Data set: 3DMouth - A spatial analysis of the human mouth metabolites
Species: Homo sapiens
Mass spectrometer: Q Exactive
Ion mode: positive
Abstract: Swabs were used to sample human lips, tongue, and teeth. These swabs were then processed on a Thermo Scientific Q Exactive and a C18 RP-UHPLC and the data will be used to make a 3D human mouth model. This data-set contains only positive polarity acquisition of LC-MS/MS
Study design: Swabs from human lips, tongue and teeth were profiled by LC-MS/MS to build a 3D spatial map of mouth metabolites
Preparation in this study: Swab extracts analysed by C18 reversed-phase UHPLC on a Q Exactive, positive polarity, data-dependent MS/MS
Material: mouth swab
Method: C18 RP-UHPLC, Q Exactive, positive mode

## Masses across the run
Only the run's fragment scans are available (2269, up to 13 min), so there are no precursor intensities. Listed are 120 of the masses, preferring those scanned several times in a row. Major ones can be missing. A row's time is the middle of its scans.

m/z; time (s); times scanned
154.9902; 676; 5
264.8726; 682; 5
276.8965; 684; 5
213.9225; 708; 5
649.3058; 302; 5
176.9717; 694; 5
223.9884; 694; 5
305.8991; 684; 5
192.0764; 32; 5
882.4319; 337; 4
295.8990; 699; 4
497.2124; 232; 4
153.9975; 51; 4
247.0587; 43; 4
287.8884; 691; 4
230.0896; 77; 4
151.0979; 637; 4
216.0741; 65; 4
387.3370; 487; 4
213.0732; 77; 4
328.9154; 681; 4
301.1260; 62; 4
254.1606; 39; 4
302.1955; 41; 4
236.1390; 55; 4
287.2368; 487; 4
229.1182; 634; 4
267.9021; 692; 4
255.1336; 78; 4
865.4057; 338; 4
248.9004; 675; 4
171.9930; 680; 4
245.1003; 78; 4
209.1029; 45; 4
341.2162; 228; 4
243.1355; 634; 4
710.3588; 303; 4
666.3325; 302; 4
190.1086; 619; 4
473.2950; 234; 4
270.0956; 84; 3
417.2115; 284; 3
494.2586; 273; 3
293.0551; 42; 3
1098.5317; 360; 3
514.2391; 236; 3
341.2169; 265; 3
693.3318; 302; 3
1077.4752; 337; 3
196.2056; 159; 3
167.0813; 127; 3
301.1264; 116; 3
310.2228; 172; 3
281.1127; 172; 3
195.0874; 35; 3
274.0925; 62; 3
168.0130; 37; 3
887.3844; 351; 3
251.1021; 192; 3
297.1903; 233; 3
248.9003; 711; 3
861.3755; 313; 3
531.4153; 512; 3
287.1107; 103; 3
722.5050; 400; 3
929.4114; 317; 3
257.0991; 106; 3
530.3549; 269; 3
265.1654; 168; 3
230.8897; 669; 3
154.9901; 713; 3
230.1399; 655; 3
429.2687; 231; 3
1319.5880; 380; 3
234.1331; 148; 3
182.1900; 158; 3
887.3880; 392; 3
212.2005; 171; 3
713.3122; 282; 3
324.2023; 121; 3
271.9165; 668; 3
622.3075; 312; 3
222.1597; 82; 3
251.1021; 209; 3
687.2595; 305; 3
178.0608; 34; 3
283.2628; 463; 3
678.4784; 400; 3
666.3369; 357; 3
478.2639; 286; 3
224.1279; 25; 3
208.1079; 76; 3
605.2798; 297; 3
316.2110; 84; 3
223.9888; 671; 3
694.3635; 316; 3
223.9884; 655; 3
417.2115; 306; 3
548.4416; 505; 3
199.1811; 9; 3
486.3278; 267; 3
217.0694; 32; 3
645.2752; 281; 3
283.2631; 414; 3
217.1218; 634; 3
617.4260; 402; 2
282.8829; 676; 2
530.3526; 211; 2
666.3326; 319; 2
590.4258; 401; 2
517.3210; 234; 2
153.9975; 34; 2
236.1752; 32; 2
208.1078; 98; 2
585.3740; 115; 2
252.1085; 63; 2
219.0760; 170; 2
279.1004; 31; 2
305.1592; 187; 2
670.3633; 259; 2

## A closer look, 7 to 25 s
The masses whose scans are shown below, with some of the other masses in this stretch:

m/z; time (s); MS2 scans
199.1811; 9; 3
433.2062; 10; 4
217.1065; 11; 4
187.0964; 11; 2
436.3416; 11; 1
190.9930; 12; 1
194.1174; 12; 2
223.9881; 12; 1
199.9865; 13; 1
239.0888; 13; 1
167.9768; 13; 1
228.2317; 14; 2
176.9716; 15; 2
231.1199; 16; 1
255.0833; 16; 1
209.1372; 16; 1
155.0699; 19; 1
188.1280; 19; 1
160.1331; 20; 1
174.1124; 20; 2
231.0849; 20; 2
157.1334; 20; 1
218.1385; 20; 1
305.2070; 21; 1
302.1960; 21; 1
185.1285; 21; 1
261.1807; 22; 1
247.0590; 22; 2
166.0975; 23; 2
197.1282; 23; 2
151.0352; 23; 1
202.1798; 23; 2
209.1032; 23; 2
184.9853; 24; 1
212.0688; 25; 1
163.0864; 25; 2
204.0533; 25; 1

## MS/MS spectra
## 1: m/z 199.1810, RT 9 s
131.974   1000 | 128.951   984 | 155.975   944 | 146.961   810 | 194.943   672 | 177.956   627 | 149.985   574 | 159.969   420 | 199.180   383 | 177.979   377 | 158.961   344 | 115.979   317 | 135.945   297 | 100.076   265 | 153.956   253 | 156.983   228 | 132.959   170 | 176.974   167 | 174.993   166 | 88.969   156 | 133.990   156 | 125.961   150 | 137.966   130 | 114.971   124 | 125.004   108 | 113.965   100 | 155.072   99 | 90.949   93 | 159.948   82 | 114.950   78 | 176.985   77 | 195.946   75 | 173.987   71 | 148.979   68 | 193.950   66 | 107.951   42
Reads as inorganic or metal-containing ion. A better scan would help confirm this.

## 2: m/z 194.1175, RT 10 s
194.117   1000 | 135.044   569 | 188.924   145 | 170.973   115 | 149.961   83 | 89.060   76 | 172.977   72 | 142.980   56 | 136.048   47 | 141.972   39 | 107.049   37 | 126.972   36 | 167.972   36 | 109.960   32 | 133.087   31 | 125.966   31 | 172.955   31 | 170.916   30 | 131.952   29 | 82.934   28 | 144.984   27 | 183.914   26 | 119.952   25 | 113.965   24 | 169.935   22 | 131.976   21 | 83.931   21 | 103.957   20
Ion formula probably C11H16NO2+.

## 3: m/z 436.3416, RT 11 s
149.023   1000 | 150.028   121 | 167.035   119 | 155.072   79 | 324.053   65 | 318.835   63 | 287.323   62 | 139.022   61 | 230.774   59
Ion C26H46NO4+, likely [M+NH4]+ of C26H42O4; structure open. Likely class: Benzene and substituted derivatives.
Ranked candidates for C26H42O4 [M+NH4]+:
  Dinonyl phthalate, CCCCCCCCCOC(=O)c1ccccc1C(=O)OCCCCCCCCC (10%)
  dinonan-2-yl benzene-1,3-dicarboxylate, CCCCCCCC(C)OC(=O)c1cccc(C(=O)OC(C)CCCCCCC)c1 (3%)
  Di(2,6-dimethyl-4-heptyl) phthalate, CC(C)CC(CC(C)C)OC(=O)c1ccccc1C(=O)OC(CC(C)C)CC(C)C (3%)
  something else (84%)

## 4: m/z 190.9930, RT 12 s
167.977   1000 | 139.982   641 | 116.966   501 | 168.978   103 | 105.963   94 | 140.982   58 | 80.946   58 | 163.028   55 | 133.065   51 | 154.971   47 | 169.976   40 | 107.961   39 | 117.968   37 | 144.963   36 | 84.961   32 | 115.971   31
Reads as inorganic or metal-containing ion.

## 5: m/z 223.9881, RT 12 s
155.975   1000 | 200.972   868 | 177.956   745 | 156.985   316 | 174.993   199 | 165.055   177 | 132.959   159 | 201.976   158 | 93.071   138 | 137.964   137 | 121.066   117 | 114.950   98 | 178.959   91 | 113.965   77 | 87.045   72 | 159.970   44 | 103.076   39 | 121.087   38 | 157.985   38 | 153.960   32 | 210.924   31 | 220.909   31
Reads as inorganic or metal-containing ion.

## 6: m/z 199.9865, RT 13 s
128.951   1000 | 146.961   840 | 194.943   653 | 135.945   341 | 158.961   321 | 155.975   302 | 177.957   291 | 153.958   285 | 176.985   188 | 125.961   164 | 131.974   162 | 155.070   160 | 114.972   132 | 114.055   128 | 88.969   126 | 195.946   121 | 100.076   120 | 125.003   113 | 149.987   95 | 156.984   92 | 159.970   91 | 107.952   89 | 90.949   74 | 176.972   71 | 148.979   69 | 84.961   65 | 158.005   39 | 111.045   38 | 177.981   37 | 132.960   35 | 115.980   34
Reads as inorganic or metal-containing ion.

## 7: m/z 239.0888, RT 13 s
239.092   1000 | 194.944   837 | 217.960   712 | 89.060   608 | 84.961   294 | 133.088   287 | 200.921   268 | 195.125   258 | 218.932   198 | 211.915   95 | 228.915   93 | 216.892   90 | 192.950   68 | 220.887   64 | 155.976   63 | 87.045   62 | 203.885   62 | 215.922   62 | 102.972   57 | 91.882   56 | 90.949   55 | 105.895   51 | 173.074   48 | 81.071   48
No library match. No formula scored well. Small ions: 89.060 C4H9O2+, 87.045 C4H7O2+, 81.071 C6H9+.

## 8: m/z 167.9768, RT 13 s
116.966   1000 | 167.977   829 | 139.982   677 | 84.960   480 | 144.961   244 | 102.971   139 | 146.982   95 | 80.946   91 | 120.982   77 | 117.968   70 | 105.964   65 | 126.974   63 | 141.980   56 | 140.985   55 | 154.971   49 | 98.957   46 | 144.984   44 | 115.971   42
Reads as inorganic or metal-containing ion.

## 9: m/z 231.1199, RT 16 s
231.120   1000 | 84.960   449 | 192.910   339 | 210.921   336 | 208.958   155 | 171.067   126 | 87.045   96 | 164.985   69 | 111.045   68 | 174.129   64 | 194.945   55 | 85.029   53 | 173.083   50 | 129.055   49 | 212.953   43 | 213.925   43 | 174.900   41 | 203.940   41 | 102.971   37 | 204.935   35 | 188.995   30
Ion formula probably C9H20NaO5+. A better scan would help confirm this. Much of the strong signal is not assigned to this ion.

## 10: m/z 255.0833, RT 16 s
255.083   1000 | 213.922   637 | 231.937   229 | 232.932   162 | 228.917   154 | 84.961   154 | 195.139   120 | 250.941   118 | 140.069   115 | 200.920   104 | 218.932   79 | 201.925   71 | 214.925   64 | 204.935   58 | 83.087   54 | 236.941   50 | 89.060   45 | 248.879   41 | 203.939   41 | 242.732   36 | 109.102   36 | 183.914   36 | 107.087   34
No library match. No formula scored well. Small ions: 109.102 C8H13+, 107.087 C8H11+, 89.060 C4H9O2+, 83.087 C6H11+.

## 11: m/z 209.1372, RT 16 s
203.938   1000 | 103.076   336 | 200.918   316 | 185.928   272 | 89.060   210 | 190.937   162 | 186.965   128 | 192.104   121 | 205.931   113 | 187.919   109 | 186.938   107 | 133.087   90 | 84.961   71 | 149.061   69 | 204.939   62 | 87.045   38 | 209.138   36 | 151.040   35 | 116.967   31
Ion formula C9H21O5+; adduct and structure open. Much of the strong signal is not assigned to this ion.

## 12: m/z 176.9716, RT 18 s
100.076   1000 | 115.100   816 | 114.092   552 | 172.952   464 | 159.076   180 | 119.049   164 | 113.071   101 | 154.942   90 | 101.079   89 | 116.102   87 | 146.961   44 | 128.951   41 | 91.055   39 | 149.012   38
Reads as iron adduct ion (FeC3H7NO4+). A better scan would help confirm this.

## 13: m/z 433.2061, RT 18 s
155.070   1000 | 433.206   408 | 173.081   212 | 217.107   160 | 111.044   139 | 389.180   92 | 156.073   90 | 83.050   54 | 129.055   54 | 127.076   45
[M+H]+ of C20H32O10; best candidate, uncertain: 1,4,7,14,17,20-hexaoxacyclohexacosane-8,13,21,26-tetrone, O=C1CCCCC(=O)OCCOCCOC(=O)CCCCC(=O)OCCOCCO1.
Ranked candidates for C20H32O10 [M+H]+:
  1,4,7,14,17,20-hexaoxacyclohexacosane-8,13,21,26-tetrone, O=C1CCCCC(=O)OCCOCCOC(=O)CCCCC(=O)OCCOCCO1 (67%)
  something else (33%)

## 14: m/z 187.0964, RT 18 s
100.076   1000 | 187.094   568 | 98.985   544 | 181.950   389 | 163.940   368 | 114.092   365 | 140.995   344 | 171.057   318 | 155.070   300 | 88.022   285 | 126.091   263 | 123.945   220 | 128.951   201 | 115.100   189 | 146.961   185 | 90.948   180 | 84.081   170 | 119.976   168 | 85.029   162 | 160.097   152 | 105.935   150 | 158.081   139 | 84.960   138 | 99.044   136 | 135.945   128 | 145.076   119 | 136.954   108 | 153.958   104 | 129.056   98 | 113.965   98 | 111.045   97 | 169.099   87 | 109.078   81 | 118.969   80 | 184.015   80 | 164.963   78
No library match. No formula scored well. Small ions: 111.045 C6H7O2+, 109.078 C6H9N2+, 85.029 C4H5O2+, 84.081 C5H10N+.

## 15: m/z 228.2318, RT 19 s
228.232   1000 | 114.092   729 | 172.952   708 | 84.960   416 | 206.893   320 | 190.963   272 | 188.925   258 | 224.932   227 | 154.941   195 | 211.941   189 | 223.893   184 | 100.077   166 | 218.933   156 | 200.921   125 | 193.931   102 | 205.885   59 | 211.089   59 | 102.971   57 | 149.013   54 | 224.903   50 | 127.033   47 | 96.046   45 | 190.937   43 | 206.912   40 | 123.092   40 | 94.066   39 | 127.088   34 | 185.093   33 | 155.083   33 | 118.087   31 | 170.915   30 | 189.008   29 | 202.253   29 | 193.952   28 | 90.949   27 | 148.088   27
Ion formula probably C14H30NO+. A better scan would help confirm this. Much of the strong signal is not assigned to this ion.

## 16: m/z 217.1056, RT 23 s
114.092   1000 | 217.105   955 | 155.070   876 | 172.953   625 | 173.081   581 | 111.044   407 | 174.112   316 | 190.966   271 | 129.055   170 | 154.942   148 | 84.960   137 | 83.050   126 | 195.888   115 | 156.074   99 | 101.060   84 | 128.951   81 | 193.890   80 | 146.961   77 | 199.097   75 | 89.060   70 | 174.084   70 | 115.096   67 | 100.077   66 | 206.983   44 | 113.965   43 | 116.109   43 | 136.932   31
Ion formula probably C10H17O5+.

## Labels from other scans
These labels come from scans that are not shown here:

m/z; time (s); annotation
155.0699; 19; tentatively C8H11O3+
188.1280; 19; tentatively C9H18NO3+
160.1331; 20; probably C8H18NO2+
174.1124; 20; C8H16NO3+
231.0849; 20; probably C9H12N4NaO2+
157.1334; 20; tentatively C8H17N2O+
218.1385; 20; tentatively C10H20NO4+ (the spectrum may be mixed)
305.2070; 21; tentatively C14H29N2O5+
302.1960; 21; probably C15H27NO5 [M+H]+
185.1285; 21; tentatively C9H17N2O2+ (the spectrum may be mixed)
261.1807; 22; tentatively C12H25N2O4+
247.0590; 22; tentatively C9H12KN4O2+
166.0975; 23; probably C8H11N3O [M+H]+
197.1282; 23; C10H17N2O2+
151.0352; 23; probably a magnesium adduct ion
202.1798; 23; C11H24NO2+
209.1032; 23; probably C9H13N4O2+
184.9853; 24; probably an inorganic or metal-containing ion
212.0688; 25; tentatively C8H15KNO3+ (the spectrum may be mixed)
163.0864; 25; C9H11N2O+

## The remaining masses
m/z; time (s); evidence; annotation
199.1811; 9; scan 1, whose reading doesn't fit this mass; unassigned
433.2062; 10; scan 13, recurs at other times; tentatively 1,4,7,14,17,20-hexaoxacyclohexacosane-8,13,21,26-tetrone, C20H32O10 [M+H]+, usually a lab contaminant (perhaps background, or a peak's tail)
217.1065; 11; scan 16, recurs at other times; tentatively C10H17O5+ (perhaps background, or a peak's tail)
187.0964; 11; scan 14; unassigned
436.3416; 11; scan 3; probably C26H42O4 [M+NH4]+
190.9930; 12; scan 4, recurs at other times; probably an inorganic or metal-containing ion (perhaps background, or a peak's tail)
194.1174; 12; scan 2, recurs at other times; tentatively C11H16NO2+ (perhaps background, or a peak's tail)
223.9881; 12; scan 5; probably an inorganic or metal-containing ion
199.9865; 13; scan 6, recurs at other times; probably an inorganic or metal-containing ion (perhaps background, or a peak's tail)
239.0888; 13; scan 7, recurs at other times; unassigned (perhaps background, or a peak's tail)
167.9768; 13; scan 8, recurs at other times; probably an inorganic or metal-containing ion (perhaps background, or a peak's tail)
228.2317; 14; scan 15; tentatively C14H30NO+ (the spectrum may be mixed)
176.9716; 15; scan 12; probably an iron adduct ion
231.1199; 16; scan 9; tentatively C9H20NaO5+ (the spectrum may be mixed)
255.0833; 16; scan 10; unassigned
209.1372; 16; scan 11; probably C9H21O5+ (the spectrum may be mixed)
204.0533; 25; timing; probably [M+K]+ of the molecule that gives 166.0975 (C8H11N3O)

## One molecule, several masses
- At 23 s, 2 masses probably come from one molecule, C8H11N3O: 166.0975 [M+H]+ and 204.0533 [M+K]+.